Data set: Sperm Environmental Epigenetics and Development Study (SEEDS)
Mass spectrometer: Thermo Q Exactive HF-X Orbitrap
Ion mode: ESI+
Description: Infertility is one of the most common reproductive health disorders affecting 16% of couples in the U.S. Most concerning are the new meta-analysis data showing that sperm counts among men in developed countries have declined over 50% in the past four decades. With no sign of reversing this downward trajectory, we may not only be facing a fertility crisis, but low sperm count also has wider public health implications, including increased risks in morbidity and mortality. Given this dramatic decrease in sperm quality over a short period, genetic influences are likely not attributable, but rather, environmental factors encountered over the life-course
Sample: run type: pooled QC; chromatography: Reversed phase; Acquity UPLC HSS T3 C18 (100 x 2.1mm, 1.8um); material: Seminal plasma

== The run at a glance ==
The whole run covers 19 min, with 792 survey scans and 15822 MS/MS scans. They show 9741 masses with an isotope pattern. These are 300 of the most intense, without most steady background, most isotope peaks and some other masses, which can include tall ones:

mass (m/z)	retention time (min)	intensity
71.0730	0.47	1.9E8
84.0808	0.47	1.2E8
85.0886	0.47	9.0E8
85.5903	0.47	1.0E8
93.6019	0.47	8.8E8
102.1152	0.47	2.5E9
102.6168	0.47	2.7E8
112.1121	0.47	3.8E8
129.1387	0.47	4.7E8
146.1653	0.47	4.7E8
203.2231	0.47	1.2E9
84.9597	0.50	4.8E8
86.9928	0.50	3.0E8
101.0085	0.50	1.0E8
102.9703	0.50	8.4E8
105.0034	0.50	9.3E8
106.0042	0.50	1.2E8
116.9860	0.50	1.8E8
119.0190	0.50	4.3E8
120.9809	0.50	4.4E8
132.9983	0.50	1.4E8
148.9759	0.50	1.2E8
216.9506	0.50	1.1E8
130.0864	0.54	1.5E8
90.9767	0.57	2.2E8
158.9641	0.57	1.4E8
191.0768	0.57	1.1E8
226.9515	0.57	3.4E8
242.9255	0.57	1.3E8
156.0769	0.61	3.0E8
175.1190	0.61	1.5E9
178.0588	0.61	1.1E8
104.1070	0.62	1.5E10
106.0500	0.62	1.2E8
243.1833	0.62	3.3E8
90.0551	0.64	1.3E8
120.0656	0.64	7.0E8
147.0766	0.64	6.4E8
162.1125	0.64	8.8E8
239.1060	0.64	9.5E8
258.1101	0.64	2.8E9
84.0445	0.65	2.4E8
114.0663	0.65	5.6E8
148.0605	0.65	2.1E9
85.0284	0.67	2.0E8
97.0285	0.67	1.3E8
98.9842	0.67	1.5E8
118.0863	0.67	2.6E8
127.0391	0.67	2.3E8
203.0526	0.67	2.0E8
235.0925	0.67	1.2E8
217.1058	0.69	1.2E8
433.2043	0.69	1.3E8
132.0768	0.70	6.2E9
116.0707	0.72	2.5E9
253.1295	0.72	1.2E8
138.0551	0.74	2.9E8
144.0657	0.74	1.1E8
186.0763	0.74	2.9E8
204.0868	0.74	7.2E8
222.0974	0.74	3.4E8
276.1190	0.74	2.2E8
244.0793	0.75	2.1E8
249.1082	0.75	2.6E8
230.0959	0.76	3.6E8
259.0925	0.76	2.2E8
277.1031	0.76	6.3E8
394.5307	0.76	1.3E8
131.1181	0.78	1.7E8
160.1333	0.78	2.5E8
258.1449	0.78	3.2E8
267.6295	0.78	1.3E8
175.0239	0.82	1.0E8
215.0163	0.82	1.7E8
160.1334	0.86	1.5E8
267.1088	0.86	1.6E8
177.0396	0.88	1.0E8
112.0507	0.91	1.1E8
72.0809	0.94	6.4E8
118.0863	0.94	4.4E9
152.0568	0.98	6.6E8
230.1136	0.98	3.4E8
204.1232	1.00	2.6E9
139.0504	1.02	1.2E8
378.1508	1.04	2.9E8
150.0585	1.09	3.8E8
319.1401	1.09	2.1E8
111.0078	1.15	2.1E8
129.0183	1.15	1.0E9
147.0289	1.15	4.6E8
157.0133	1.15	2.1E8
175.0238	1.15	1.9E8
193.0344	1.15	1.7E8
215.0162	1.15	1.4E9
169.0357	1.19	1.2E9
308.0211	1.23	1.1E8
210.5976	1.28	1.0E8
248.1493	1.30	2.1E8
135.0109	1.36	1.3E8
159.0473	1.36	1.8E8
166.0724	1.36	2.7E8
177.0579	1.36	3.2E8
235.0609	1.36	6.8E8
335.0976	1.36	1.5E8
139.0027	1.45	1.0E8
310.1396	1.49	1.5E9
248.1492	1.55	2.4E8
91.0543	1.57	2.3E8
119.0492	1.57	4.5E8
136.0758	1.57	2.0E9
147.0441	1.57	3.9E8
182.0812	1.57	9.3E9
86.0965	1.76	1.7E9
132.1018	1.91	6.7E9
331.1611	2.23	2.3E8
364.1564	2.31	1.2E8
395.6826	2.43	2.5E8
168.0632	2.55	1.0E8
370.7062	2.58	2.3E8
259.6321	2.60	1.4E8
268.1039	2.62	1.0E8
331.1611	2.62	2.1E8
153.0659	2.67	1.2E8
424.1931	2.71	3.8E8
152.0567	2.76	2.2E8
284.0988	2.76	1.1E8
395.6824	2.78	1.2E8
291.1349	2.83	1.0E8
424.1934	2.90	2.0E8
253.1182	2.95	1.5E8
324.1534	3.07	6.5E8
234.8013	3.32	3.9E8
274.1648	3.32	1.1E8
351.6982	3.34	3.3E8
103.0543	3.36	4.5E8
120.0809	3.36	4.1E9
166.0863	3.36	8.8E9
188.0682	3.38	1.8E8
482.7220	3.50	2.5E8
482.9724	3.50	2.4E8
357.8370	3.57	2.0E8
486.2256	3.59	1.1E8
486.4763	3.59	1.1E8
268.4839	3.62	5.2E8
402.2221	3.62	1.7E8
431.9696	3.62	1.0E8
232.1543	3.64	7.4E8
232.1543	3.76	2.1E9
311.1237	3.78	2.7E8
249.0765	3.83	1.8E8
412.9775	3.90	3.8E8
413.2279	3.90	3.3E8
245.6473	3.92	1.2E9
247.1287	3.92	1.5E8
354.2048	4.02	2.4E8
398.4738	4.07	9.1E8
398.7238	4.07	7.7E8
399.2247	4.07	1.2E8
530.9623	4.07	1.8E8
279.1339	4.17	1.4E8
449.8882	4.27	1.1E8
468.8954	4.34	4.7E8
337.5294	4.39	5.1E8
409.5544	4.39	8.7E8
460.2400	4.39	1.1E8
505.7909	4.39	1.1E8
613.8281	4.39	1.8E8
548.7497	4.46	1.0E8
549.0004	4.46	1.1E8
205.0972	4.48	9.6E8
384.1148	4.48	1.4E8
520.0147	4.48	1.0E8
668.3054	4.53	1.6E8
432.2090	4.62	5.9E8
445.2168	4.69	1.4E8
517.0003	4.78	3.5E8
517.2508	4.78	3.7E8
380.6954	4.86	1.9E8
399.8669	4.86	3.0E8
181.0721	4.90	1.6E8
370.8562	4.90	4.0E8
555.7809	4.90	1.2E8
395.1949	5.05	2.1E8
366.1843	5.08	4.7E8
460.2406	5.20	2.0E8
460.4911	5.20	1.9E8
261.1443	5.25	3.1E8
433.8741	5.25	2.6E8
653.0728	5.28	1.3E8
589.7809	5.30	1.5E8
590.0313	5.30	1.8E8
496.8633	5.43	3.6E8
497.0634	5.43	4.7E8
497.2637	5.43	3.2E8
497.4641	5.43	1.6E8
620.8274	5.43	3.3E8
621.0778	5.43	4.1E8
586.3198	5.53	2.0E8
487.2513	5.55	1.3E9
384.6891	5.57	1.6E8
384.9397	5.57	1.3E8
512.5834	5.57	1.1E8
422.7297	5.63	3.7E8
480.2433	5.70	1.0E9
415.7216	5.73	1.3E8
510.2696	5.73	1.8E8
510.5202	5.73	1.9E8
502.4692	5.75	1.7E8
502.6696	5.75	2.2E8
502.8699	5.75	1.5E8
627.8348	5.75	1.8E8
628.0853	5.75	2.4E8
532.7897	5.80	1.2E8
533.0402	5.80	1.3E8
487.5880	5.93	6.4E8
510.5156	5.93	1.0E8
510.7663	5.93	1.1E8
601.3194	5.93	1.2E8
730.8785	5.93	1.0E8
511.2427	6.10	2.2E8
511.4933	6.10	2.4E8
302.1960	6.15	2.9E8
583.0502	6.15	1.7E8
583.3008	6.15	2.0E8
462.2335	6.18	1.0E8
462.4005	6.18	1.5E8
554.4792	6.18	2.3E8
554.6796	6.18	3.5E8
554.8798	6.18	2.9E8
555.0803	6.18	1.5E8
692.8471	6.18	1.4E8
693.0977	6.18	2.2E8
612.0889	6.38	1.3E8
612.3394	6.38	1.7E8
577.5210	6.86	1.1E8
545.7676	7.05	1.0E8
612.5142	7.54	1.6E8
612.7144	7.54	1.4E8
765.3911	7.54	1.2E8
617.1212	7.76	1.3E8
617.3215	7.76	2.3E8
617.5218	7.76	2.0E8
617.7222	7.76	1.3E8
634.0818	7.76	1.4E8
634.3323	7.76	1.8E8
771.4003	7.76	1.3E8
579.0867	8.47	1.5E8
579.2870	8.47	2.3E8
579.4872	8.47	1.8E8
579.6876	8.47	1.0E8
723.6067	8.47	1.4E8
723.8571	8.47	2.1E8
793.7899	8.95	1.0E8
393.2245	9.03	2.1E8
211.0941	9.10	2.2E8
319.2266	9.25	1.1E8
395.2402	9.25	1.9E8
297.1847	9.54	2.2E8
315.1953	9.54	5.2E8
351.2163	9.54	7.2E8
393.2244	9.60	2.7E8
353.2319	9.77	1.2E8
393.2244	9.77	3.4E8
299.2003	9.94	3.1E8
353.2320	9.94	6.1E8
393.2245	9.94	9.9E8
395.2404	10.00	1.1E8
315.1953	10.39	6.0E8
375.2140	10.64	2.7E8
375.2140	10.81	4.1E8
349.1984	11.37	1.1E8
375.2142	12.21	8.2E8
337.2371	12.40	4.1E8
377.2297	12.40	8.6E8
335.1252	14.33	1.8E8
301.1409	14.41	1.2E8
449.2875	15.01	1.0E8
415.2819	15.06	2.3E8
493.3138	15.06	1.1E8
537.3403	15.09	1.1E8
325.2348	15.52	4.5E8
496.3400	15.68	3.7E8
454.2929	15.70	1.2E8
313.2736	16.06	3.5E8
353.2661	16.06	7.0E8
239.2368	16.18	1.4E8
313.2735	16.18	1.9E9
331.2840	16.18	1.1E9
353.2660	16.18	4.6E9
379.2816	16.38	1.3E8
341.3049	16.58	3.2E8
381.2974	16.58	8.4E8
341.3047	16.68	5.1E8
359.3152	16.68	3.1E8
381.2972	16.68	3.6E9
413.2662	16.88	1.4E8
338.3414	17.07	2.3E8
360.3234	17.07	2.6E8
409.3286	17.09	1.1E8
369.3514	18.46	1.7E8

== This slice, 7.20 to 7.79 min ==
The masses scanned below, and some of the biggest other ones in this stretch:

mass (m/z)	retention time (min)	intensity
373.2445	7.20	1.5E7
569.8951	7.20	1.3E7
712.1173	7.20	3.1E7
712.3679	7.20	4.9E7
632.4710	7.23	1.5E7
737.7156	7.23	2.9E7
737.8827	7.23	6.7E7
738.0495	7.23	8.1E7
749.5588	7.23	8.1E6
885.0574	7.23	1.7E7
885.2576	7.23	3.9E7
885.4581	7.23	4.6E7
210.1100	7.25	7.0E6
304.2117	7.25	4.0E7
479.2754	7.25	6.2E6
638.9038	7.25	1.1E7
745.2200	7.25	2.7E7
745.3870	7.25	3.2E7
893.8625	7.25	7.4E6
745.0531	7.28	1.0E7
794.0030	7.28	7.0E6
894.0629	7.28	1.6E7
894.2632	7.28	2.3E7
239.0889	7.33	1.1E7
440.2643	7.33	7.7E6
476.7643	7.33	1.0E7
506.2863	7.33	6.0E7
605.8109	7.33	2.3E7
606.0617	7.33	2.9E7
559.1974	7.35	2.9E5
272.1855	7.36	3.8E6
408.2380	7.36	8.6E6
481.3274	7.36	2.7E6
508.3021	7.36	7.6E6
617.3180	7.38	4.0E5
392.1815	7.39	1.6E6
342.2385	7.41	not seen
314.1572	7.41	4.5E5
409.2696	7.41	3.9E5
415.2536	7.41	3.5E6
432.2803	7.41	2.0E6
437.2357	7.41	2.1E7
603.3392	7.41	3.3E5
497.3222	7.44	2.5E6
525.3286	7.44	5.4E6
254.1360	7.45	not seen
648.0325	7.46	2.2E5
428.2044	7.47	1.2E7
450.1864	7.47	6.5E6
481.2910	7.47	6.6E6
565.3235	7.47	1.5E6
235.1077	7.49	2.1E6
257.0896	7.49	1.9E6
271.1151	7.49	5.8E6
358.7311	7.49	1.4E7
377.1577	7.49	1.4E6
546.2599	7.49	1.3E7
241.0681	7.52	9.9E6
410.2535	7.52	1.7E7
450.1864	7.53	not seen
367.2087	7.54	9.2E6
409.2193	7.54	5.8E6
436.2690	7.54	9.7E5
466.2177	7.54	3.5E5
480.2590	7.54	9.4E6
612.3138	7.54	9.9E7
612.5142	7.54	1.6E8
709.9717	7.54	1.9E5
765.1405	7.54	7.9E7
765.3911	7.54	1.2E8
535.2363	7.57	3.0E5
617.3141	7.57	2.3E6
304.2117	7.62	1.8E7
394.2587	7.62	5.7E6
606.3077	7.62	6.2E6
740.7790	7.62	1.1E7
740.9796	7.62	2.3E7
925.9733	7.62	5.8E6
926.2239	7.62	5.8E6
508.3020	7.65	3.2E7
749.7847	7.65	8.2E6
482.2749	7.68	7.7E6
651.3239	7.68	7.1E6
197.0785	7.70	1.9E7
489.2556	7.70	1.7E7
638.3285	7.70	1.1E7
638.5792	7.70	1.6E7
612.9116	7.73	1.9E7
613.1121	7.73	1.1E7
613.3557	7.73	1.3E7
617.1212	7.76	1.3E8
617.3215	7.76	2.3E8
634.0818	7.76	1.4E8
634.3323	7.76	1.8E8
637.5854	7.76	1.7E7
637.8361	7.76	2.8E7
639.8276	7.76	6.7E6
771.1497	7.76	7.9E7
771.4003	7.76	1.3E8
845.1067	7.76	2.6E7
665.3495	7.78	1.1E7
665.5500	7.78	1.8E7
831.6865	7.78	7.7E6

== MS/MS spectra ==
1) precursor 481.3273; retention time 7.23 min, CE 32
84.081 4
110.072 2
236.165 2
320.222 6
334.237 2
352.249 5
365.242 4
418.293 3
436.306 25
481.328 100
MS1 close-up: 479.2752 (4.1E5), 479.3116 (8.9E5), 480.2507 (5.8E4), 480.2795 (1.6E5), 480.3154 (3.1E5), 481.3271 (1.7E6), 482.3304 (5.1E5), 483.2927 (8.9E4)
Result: Best ion formula, uncertain: C26H45N2O6+. Confidence 0.83.
Annotated peaks:
- 84.081 C5H10N+
- 236.165 C14H22NO2+
- 320.222 C19H30NO3+
- 334.237 C20H32NO3+
- 352.249 C20H34NO4+
- 436.306 C25H42NO5+ (loss of CH3NO)
- 481.328 precursor

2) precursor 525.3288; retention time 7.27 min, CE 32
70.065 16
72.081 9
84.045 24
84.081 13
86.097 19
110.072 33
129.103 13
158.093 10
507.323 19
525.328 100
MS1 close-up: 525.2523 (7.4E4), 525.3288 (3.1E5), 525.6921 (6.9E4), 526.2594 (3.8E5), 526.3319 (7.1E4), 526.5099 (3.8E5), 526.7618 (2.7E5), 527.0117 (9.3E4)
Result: Ion C26H45N4O7+, likely [M+H]+ of C26H44N4O7; structure open. A better scan would help confirm this. Confidence 0.88.
Annotated peaks:
- 70.065 C4H8N+
- 72.081 C4H10N+
- 84.045 C4H6NO+
- 84.081 C5H10N+
- 86.097 C5H12N+
- 110.072 C5H8N3+
- 129.103 C6H13N2O+
- 158.093 C6H12N3O2+
- 525.328 precursor

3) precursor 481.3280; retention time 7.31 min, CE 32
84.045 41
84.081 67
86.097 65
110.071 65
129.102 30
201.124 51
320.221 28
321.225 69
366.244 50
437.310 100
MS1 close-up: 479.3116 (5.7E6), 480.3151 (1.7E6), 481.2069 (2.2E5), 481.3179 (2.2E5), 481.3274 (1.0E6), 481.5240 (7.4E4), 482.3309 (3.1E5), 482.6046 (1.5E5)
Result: Best ion formula, uncertain: C26H45N2O6+. A better scan would help confirm this. Confidence 0.82.
Annotated peaks:
- 84.045 C4H6NO+
- 84.081 C5H10N+
- 86.097 C5H12N+
- 129.102 C6H13N2O+
- 201.124 C9H17N2O3+
- 320.221 C19H30NO3+
- 366.244 C24H32NO2+

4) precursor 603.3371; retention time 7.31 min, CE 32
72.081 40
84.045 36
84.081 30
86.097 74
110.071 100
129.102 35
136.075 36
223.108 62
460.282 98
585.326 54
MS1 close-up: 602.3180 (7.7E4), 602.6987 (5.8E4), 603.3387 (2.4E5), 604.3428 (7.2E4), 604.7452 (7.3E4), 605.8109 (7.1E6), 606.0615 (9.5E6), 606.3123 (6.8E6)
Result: Candidate ion formulas, none certain: C29H48N4NaO8+, score 0.42. Losses from the precursor: H2O to 585.326. By mass alone: 129.102 C6H13N2O+, 110.071 C5H8N3+, 86.097 C5H12N+, 84.081 C5H10N+, 84.045 C4H6NO+, 72.081 C4H10N+. Commonly read as 110.071 (histidine immonium), 86.097 (leucine or isoleucine immonium), 84.081 (lysine or pipecolate immonium), though other structures fit.

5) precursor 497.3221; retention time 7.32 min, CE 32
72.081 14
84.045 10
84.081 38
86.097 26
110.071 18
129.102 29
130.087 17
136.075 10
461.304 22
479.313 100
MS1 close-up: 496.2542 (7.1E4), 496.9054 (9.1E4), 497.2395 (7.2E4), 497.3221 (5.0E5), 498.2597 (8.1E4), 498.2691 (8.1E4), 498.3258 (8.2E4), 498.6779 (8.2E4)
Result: Best ion formula, uncertain: C26H45N2O7+. This ion alone may not settle the call. Confidence 0.59.
Annotated peaks:
- 72.081 C4H10N+
- 84.045 C4H6NO+
- 84.081 C5H10N+
- 86.097 C5H12N+
- 129.102 C6H13N2O+
- 130.087 C6H12NO2+
- 136.075 C8H10NO+
- 479.313 C26H43N2O6+ (loss of H2O)

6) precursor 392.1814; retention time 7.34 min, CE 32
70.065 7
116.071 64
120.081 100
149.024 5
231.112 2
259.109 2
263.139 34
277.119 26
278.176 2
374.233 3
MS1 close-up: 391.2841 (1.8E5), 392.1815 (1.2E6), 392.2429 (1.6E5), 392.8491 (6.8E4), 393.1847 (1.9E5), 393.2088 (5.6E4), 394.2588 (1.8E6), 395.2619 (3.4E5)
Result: Ion C19H26N3O6+, likely [M+H]+ of C19H25N3O6; structure open. Confidence 1.00. Likely class: Carboxylic acids and derivatives.
Annotated peaks:
- 70.065 C4H8N+
- 116.071 C5H10NO2+
- 120.081 C8H10N+
- 149.024 C8H5O3+
- 263.139 C14H19N2O3+
- 277.119 C14H17N2O4+
Structure candidates for C19H25N3O6 [M+H]+, most likely first:
- NC(CCC(=O)NC(Cc1ccccc1)C(=O)N1CCCC1C(=O)O)C(=O)O (in silico) 20%
- other 80%

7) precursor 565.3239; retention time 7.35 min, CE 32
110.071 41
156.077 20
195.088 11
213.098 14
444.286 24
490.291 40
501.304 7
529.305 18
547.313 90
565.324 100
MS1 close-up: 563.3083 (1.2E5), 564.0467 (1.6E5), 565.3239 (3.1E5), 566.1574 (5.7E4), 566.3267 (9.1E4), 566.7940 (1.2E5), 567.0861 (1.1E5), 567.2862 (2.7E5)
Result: Best ion formula, uncertain: C28H45N4O8+. Confidence 0.63.
Annotated peaks:
- 110.071 C5H8N3+
- 156.077 C6H10N3O2+
- 195.088 C8H11N4O2+
- 213.098 C8H13N4O3+
- 444.286 C25H38N3O4+
- 490.291 C26H40N3O6+ (loss of C2H5NO2)
- 547.313 C28H43N4O7+ (loss of H2O)
- 565.324 precursor

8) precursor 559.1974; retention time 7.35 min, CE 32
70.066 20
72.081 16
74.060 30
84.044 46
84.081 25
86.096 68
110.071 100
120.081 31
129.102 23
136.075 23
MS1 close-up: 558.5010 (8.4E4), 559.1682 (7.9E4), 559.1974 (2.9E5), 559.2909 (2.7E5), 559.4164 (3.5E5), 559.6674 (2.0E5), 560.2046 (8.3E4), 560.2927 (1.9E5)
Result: Candidate ion formulas, none certain: C33H27N4O5+, score 0.10. By mass alone: 129.102 C6H13N2O+, 120.081 C8H10N+, 110.071 C5H8N3+, 86.096 C5H12N+, 84.081 C5H10N+, 84.044 C4H6NO+, 74.060 C3H8NO+, 72.081 C4H10N+, 70.066 C4H8N+. Commonly read as 120.081 (phenylalanine immonium), 110.071 (histidine immonium), 86.096 (leucine or isoleucine immonium), though other structures fit. The spectrum may be mixed.

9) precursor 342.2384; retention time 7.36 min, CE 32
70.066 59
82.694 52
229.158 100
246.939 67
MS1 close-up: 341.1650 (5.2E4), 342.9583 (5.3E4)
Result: [M+H]+ of C17H31N3O4; probably diprotin A, CCC(C)C(N)C(=O)N1CCCC1C(=O)NC(C(=O)O)C(C)CC or a near isomer.

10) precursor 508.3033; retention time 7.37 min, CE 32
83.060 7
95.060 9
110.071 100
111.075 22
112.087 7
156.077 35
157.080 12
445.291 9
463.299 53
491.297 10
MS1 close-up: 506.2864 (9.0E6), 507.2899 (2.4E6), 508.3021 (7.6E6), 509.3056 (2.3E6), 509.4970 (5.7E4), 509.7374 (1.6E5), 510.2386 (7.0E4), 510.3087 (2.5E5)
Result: Ion C26H42N3O7+, likely [M+H]+ of C26H41N3O7; structure open. A better scan would help confirm this. Confidence 0.73.
Annotated peaks:
- 83.060 C4H7N2+
- 95.060 C5H7N2+
- 110.071 C5H8N3+
- 112.087 C5H10N3+
- 156.077 C6H10N3O2+

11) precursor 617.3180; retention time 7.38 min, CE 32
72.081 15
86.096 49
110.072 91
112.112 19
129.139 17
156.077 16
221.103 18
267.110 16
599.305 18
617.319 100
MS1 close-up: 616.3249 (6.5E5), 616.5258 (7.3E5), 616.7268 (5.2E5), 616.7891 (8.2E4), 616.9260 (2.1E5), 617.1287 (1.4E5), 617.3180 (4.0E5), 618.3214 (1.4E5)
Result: Candidate ion formulas, none certain: C31H45N4O9+, score 0.37. By mass alone: 156.077 C6H10N3O2+, 129.139 C7H17N2+, 112.112 C7H14N+, 110.072 C5H8N3+, 86.096 C5H12N+, 72.081 C4H10N+. Commonly read as 110.072 (histidine immonium), 86.096 (leucine or isoleucine immonium), though other structures fit. The spectrum may be mixed.

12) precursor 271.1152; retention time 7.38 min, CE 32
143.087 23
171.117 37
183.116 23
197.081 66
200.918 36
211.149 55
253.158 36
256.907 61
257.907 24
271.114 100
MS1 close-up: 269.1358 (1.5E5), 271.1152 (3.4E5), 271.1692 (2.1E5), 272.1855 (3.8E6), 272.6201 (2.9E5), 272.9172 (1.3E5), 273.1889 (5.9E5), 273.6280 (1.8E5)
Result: Best ion formula, uncertain: C11H20NaO6+. The call may need more than this one scan.

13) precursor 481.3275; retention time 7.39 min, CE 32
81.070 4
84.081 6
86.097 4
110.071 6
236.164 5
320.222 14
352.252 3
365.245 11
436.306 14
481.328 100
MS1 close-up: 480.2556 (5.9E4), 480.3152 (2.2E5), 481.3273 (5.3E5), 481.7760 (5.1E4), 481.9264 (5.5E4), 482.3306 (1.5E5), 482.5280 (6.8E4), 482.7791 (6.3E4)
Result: Best ion formula, uncertain: C26H45N2O6+. Confidence 0.82.
Annotated peaks:
- 81.070 C6H9+
- 84.081 C5H10N+
- 86.097 C5H12N+
- 236.164 C14H22NO2+
- 320.222 C19H30NO3+
- 352.252 C23H32N2O+•
- 436.306 C25H42NO5+ (loss of CH3NO)
- 481.328 precursor

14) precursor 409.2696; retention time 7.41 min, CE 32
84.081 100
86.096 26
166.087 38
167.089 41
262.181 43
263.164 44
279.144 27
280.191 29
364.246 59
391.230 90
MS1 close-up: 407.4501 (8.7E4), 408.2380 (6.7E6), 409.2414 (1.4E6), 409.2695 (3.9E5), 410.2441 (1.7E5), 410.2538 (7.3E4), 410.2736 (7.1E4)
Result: Composition C22H37N2O5+; not identified further. A better scan would help confirm this. Confidence 0.93. The spectrum may be mixed.
Annotated peaks:
- 84.081 C5H10N+
- 86.096 C5H12N+
- 166.087 C9H12NO2+
- 262.181 C16H24NO2+
- 263.164 C16H23O3+
- 280.191 C16H26NO3+

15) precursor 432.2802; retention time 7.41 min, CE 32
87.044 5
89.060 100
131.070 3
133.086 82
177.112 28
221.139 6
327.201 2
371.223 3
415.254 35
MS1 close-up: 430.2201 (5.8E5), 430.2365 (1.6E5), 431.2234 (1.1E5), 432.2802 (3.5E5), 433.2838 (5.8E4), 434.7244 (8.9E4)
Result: [M+NH4]+ of C18H38O10, probably Nonaethylene glycol, OCCOCCOCCOCCOCCOCCOCCOCCOCCO. Confidence 0.88. Likely class: Organooxygen compounds.
Annotated peaks:
- 87.044 C4H7O2+
- 89.060 C4H9O2+
- 133.086 C6H13O3+
- 177.112 C8H17O4+
- 221.139 C10H21O5+
- 415.254 C18H39O10+ (loss of NH3)
Structure candidates for C18H38O10 [M+NH4]+, most likely first:
- Nonaethylene glycol, OCCOCCOCCOCCOCCOCCOCCOCCOCCO 88%
- other 12%

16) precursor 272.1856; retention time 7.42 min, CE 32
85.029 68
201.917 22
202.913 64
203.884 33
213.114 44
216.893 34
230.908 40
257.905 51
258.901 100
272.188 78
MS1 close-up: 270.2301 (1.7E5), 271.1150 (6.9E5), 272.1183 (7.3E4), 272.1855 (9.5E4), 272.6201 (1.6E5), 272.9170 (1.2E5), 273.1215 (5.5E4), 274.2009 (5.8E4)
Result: By mass alone: 85.029 C4H5O2+. The spectrum may be mixed.

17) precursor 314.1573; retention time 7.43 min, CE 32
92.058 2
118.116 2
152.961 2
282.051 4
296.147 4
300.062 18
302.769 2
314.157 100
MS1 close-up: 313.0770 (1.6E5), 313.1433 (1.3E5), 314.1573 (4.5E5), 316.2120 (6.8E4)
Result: Best ion formula, uncertain: C18H21N2O3+. What was isolated is the M+1 isotope of that ion.

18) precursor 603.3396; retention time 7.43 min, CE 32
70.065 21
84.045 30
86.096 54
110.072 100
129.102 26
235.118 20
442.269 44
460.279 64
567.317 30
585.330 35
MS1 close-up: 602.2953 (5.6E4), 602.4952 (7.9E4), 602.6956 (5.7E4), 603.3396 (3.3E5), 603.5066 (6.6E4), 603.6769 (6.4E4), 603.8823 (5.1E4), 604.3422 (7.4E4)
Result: Candidate ion formulas, none certain: C31H47N4O8+, score 0.19. Losses from the precursor: H2O to 585.330. By mass alone: 129.102 C6H13N2O+, 110.072 C5H8N3+, 86.096 C5H12N+, 84.045 C4H6NO+, 70.065 C4H8N+. Commonly read as 110.072 (histidine immonium), 86.096 (leucine or isoleucine immonium), 84.045 (glutamate or glutamine fragment), though other structures fit.

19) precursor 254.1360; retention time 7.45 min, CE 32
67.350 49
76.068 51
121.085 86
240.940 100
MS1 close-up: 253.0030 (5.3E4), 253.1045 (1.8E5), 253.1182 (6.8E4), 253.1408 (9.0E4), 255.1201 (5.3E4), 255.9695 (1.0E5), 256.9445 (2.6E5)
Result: Best ion formula, uncertain: C11H21NNaO4+. This ion alone may not settle the call. Much of the strong signal is not assigned to this ion.

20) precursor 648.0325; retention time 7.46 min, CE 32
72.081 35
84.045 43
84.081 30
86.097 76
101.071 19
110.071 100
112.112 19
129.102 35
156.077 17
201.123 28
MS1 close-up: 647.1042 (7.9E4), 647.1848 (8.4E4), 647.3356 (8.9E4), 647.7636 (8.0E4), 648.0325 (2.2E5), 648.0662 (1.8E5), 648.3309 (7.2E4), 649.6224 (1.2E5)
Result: Candidate ion formulas, none certain: C14H24N3O22P2+, score 0.79. The first would be C14H23N3O22P2 as [M+H]+. If C14H24N3O22P2+: fragment formulas: 201.123 C9H17N2O3+, 156.077 C6H10N3O2+, 129.102 C6H13N2O+, 112.112 C7H14N+, 110.071 C5H8N3+, 101.071 C4H9N2O+, 86.097 C5H12N+, 84.081 C5H10N+, 84.045 C4H6NO+, 72.081 C4H10N+. The spectrum may be mixed.

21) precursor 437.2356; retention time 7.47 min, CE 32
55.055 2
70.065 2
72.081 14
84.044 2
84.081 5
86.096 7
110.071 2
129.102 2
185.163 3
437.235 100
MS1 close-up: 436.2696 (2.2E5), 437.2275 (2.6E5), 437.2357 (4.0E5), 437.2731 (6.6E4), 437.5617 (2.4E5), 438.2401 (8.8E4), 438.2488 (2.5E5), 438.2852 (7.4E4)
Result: Appears at about the same time as scan 15, and together they fit one molecule, C18H38O10, as [M+NH4]+ there and [M+Na]+ here. Without that clue: Candidate ion formulas, none certain: C16H33N6O8+, score 0.14. By mass alone: 110.071 C5H8N3+, 86.096 C5H12N+, 84.081 C5H10N+, 84.044 C4H6NO+, 72.081 C4H10N+, 70.065 C4H8N+, 55.055 C4H7+. Commonly read as 110.071 (histidine immonium), 86.096 (leucine or isoleucine immonium), 84.081 (lysine or pipecolate immonium), though other structures fit. The spectrum may be mixed.

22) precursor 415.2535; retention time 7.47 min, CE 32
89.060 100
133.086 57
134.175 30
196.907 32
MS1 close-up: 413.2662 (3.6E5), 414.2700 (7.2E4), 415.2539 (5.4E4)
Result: Appears at about the same time as scan 15, and together they fit one molecule, C18H38O10, as [M+NH4]+ there and [M+H]+ here. [M+H]+ of C18H38O10, probably Nonaethylene glycol, OCCOCCOCCOCCOCCOCCOCCOCCOCCO. Confidence 0.81.
Annotated peaks:
- 89.060 C4H9O2+
- 133.086 C6H13O3+
Structure candidates for C18H38O10 [M+H]+, most likely first:
- Nonaethylene glycol, OCCOCCOCCOCCOCCOCCOCCOCCOCCO 81%
- OCCOCCOCCOCC(COCCO)COCCOCCOCCO 7%
- other 12%

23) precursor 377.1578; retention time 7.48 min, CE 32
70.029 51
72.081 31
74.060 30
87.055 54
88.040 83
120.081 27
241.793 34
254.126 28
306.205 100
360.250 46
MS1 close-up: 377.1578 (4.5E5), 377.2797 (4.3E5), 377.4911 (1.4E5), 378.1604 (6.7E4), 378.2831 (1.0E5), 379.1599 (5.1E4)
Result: By mass alone: 120.081 C8H10N+, 88.040 C3H6NO2+, 87.055 C3H7N2O+, 74.060 C3H8NO+, 72.081 C4H10N+, 70.029 C3H4NO+. Commonly read as 120.081 (phenylalanine immonium), though other structures fit. The spectrum may be mixed.

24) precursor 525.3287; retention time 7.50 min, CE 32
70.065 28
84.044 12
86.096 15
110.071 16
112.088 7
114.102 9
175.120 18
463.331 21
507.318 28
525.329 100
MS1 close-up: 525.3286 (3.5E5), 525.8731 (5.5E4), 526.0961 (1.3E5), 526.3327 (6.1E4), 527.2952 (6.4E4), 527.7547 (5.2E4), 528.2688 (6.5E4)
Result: Best ion formula, uncertain: C26H45N4O7+. Confidence 0.79.
Annotated peaks:
- 70.065 C4H8N+
- 84.044 C4H6NO+
- 86.096 C5H12N+
- 110.071 C5H8N3+
- 112.088 C5H10N3+
- 114.102 C5H12N3+
- 507.318 C26H43N4O6+ (loss of H2O)
- 525.329 precursor

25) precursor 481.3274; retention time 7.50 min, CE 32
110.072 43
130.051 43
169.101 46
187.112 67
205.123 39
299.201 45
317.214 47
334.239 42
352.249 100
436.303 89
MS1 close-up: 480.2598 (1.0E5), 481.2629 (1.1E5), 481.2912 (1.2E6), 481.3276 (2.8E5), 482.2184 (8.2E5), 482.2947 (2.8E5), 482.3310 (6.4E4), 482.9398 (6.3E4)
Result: Composition C26H45N2O6+; not identified further. A better scan would help confirm this. Confidence 0.95. The spectrum may be mixed.
Annotated peaks:
- 130.051 C5H8NO3+
- 169.101 C13H13+
- 187.112 C13H15O+
- 205.123 C13H17O2+
- 317.214 C23H27N+•
- 334.239 C20H32NO3+
- 352.249 C20H34NO4+

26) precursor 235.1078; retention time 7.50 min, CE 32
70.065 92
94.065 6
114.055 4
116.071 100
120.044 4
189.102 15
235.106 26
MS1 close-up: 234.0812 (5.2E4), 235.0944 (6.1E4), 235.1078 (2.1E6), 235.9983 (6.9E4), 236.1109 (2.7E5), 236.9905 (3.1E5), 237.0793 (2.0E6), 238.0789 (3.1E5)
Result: C12H14N2O3, [M+H]+, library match (level 2). SMILES c1cccc(NC(=O)N2CCCC2C(=O)O)c1.
Annotated peaks:
- 70.065 C4H8N+ pyrrolinium (proline/pyrrolidine immonium)
- 94.065 C6H8N+
- 114.055 C5H8NO2+
- 116.071 C5H10NO2+
- 120.044 C7H6NO+
- 189.102 C11H13N2O+ (loss of CH2O2)
- 235.106 precursor

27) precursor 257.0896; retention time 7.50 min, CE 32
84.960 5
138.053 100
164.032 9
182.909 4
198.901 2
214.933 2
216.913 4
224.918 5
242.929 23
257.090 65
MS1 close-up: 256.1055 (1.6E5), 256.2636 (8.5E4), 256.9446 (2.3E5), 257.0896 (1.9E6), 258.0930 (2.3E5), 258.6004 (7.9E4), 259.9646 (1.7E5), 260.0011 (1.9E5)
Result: Comes out with scan 26, and the two masses fit one molecule, C12H14N2O3, as [M+H]+ there and [M+Na]+ here. The ion is then C12H14N2NaO3+.
Annotated peaks:
- 138.053 C5H9NNaO2+
- 164.032 C6H7NNaO3+ (loss of C6H7N)
- 257.090 precursor

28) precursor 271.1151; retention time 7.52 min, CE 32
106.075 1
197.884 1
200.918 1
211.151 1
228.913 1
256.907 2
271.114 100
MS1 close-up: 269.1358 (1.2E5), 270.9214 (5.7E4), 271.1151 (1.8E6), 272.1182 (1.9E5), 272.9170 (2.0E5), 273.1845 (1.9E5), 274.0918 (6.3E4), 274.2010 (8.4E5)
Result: Best ion formula, uncertain: C11H20NaO6+. This ion alone may not settle the call.

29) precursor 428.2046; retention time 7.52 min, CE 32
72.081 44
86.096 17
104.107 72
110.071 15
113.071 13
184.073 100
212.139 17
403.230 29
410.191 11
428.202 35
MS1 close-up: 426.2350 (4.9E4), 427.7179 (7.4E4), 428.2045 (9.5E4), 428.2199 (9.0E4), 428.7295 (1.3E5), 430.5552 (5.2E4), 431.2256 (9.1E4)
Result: By mass alone: 113.071 C5H9N2O+, 110.071 C5H8N3+, 104.107 C5H14NO+, 86.096 C5H12N+, 72.081 C4H10N+. Commonly read as 104.107 (choline), though other structures fit. The spectrum may be mixed.

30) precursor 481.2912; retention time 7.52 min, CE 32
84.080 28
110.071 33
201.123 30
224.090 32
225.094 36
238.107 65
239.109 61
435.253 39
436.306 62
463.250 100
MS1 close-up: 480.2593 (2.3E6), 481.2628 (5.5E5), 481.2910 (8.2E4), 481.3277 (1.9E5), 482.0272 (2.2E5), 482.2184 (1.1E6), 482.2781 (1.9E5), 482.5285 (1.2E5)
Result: Best ion formula, uncertain: C25H41N2O7+. A better scan would help confirm this. The spectrum may be mixed.

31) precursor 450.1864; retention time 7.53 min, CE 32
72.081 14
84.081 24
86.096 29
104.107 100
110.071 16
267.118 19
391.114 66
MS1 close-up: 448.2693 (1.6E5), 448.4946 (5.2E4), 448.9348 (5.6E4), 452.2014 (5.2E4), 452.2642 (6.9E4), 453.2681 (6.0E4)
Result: Tentatively the lipid LPC 9:1;O2 (C17H34NO9P, [M+Na]+). Confidence 0.52.
Annotated peaks:
- 72.081 C4H10N+
- 84.081 C5H10N+
- 86.096 C5H12N+
- 104.107 C5H14NO+
- 391.114 C14H25NaO9P+ (loss of C3H9N)

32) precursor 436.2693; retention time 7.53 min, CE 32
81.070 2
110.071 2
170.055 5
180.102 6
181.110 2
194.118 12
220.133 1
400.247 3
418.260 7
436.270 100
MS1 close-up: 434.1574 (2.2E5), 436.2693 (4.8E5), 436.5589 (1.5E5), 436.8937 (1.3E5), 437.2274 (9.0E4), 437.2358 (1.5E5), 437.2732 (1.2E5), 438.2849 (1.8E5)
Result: Best ion formula, uncertain: C24H38NO6+. Confidence 0.50.
Annotated peaks:
- 81.070 C6H9+
- 180.102 C10H14NO2+
- 181.110 C10H15NO2+•
- 194.118 C11H16NO2+
- 220.133 C13H18NO2+
- 400.247 C24H34NO4+ (loss of 2 H2O)
- 418.260 C24H36NO5+ (loss of H2O)
- 436.270 precursor
Structure candidates for C24H37NO6 [M+H]+, most likely first:
- CCC(CC1(C)CC(CC)C(C(CC)c2cc[n+](C)cc2C(=O)[O-])O1)C(O)CC(=O)O 13%
- other 87%

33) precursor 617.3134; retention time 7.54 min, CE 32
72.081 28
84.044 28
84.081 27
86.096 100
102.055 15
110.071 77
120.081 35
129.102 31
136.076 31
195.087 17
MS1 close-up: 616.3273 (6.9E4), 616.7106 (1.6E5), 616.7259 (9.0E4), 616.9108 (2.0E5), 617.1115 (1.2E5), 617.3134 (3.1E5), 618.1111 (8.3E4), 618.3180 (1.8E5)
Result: Ion C26H45N6O11+, likely [M+H]+ of C26H44N6O11; structure open. A better scan would help confirm this. Confidence 0.91. The spectrum may be mixed.
Annotated peaks:
- 72.081 C4H10N+
- 84.044 C4H6NO+
- 84.081 C5H10N+
- 86.096 C5H12N+
- 102.055 C4H8NO2+
- 110.071 C5H8N3+
- 120.081 C8H10N+
- 129.102 C6H13N2O+
- 136.076 C8H10NO+

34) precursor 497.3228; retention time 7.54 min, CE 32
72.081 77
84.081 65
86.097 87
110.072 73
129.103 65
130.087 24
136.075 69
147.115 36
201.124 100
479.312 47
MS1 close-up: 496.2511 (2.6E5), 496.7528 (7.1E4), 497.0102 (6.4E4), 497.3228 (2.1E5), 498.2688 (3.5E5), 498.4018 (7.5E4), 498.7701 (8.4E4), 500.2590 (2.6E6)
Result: Best ion formula, uncertain: C26H45N2O7+. A better scan would help confirm this. Confidence 0.75. The spectrum may be mixed.
Annotated peaks:
- 72.081 C4H10N+
- 84.081 C5H10N+
- 86.097 C5H12N+
- 129.103 C6H13N2O+
- 130.087 C6H12NO2+
- 136.075 C8H10NO+
- 201.124 C9H17N2O3+
- 479.312 C26H43N2O6+ (loss of H2O)

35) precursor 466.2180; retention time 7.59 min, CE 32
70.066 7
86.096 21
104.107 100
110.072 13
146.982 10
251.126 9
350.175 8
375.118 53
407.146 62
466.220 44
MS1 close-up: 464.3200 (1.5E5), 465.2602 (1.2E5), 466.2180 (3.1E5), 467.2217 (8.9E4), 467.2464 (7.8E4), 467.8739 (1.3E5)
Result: Losses from the precursor: C3H9N to 407.146. By mass alone: 104.107 C5H14NO+, 86.096 C5H12N+, 70.066 C4H8N+. Commonly read as 104.107 (choline), 86.096 (leucine or isoleucine immonium), though other structures fit.

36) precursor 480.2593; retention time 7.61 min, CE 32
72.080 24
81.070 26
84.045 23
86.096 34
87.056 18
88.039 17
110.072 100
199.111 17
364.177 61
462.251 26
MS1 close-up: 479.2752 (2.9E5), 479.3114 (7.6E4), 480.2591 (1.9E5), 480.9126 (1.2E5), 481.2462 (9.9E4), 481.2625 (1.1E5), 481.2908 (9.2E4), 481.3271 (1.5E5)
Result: By mass alone: 110.072 C5H8N3+, 88.039 C3H6NO2+, 87.056 C3H7N2O+, 86.096 C5H12N+, 84.045 C4H6NO+, 81.070 C6H9+, 72.080 C4H10N+. Commonly read as 110.072 (histidine immonium), 86.096 (leucine or isoleucine immonium), 84.045 (glutamate or glutamine fragment), though other structures fit. The spectrum may be mixed.

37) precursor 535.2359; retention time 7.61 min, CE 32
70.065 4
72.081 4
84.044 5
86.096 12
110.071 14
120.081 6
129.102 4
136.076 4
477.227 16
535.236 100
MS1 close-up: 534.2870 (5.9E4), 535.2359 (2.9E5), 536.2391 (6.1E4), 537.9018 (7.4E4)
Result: Candidate ion formulas, none certain: C27H34F3N4O2S+, score 0.11. By mass alone: 136.076 C8H10NO+, 129.102 C6H13N2O+, 120.081 C8H10N+, 110.071 C5H8N3+, 86.096 C5H12N+, 84.044 C4H6NO+, 72.081 C4H10N+, 70.065 C4H8N+. Commonly read as 136.076 (tyrosine immonium), 120.081 (phenylalanine immonium), 110.071 (histidine immonium), though other structures fit.

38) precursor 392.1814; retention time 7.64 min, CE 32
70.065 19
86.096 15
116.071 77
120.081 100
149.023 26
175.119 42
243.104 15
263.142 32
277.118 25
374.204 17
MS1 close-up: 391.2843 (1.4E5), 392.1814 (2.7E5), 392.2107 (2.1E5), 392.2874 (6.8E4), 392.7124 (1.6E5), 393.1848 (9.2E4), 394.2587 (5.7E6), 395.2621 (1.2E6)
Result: Ion C19H26N3O6+, likely [M+H]+ of C19H25N3O6; structure open. Confidence 0.93. Likely class: Carboxylic acids and derivatives.
Annotated peaks:
- 70.065 C4H8N+
- 86.096 C5H12N+
- 116.071 C5H10NO2+
- 120.081 C8H10N+
- 149.023 C8H5O3+
- 243.104 C18H13N+•
- 263.142 C17H17N3+•
- 277.118 C14H17N2O4+
Structure candidates for C19H25N3O6 [M+H]+, most likely first:
- NC(CCC(=O)NC(Cc1ccccc1)C(=O)N1CCCC1C(=O)O)C(=O)O (in silico) 20%
- other 80%

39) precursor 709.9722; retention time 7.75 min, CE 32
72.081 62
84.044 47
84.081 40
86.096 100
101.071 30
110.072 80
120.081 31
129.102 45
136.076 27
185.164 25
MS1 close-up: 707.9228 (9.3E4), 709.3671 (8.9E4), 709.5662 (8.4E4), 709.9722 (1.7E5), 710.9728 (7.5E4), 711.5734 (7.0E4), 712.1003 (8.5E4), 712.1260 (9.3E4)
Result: By mass alone: 136.076 C8H10NO+, 129.102 C6H13N2O+, 120.081 C8H10N+, 110.072 C5H8N3+, 101.071 C4H9N2O+, 86.096 C5H12N+, 84.081 C5H10N+, 84.044 C4H6NO+, 72.081 C4H10N+. Commonly read as 136.076 (tyrosine immonium), 120.081 (phenylalanine immonium), 110.072 (histidine immonium), though other structures fit. The spectrum may be mixed.

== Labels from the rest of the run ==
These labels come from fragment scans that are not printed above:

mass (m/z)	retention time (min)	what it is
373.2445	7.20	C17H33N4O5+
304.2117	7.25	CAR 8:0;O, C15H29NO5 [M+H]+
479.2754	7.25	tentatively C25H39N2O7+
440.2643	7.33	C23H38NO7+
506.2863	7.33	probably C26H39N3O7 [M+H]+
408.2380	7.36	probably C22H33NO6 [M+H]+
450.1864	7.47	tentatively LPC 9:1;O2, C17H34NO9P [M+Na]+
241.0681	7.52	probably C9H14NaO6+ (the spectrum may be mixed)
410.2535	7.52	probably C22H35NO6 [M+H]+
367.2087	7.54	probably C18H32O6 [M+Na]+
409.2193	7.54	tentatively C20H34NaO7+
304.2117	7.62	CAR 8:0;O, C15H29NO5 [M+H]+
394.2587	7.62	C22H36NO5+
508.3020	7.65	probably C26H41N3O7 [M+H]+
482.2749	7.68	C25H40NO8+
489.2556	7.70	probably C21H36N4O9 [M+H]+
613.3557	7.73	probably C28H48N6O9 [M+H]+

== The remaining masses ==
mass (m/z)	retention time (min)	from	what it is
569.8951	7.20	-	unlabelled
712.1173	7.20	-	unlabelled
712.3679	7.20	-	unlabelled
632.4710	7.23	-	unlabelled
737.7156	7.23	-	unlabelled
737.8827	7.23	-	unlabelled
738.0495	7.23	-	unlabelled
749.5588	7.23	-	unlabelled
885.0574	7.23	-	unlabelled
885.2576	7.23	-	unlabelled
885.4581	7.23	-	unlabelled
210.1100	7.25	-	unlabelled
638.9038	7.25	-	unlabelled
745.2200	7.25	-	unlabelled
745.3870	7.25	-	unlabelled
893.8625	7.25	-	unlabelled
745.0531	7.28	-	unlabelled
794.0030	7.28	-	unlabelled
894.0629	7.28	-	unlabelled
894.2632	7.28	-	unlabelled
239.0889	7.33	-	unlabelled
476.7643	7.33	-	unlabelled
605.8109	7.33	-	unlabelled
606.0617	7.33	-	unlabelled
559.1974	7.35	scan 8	unlabelled
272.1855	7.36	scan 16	unlabelled
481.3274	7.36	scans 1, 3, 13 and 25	tentatively C26H45N2O6+
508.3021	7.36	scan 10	probably C26H41N3O7 [M+H]+
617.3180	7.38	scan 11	unlabelled
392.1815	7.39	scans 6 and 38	probably C19H25N3O6 [M+H]+
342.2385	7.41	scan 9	likely diprotin A or an isomer, C17H31N3O4 [M+H]+ (not in the survey scan, so doubtful)
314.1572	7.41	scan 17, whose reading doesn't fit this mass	unlabelled
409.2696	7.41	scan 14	probably C22H37N2O5+ (the spectrum may be mixed)
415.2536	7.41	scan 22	likely Nonaethylene glycol, C18H38O10 [M+H]+, usually a lab contaminant
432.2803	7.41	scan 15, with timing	probably [M+NH4]+ of the molecule that gives 415.2536 (likely Nonaethylene glycol), usually a lab contaminant
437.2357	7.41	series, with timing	probably [M+Na]+ of the molecule that gives 415.2536 (likely Nonaethylene glycol), usually a lab contaminant
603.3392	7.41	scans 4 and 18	unlabelled
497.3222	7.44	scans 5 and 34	tentatively C26H45N2O7+
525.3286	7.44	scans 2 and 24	probably C26H44N4O7 [M+H]+
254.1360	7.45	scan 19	tentatively C11H21NNaO4+ (the spectrum may be mixed) (not in the survey scan, so doubtful)
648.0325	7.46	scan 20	unlabelled
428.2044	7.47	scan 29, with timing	probably [M+H]+ of the molecule that gives 450.1864 (tentatively LPC 9:1;O2)
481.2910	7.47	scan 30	tentatively C25H41N2O7+ (the spectrum may be mixed)
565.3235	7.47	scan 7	tentatively C28H45N4O8+
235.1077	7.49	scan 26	putatively O=C(O)C1CCCN1C(=O)Nc1ccccc1, C12H14N2O3 [M+H]+
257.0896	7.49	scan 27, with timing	probably [M+Na]+ of the molecule that gives 235.1077 (putatively O=C(O)C1CCCN1C(=O)Nc1ccccc1)
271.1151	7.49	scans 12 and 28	tentatively C11H20NaO6+
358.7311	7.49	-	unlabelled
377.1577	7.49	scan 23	unlabelled
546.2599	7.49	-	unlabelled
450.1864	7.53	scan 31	tentatively LPC 9:1;O2, C17H34NO9P [M+Na]+ (not in the survey scan, so doubtful)
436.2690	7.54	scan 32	tentatively C24H38NO6+
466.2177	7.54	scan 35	unlabelled
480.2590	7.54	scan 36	unlabelled
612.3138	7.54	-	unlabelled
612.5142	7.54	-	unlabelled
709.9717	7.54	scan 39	unlabelled
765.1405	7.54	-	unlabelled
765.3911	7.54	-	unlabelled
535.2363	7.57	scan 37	unlabelled
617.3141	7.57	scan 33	probably C26H44N6O11 [M+H]+ (the spectrum may be mixed)
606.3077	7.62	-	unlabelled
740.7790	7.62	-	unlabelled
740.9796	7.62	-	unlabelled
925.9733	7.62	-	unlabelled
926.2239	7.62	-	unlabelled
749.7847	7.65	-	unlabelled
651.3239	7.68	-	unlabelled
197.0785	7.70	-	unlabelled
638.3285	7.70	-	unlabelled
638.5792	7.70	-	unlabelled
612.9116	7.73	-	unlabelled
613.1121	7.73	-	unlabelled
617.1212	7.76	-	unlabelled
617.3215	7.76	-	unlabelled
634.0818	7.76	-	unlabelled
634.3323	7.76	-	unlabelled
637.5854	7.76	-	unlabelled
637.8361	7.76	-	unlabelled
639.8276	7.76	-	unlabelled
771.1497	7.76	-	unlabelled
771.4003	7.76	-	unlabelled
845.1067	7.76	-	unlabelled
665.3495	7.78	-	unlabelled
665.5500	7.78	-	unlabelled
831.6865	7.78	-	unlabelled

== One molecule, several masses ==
- At 7.41 min, 3 masses probably come from one molecule, likely Nonaethylene glycol (C18H38O10), usually a lab contaminant: 415.2536 [M+H]+, 437.2357 [M+Na]+ and 432.2803 [M+NH4]+.
- At 7.47 min, 2 masses probably come from one molecule, tentatively LPC 9:1;O2 (C17H34NO9P): 450.1864 [M+Na]+ and 428.2044 [M+H]+.
- At 7.49 min, 2 masses probably come from one molecule, putatively O=C(O)C1CCCN1C(=O)Nc1ccccc1 (C12H14N2O3): 235.1077 [M+H]+ and 257.0896 [M+Na]+.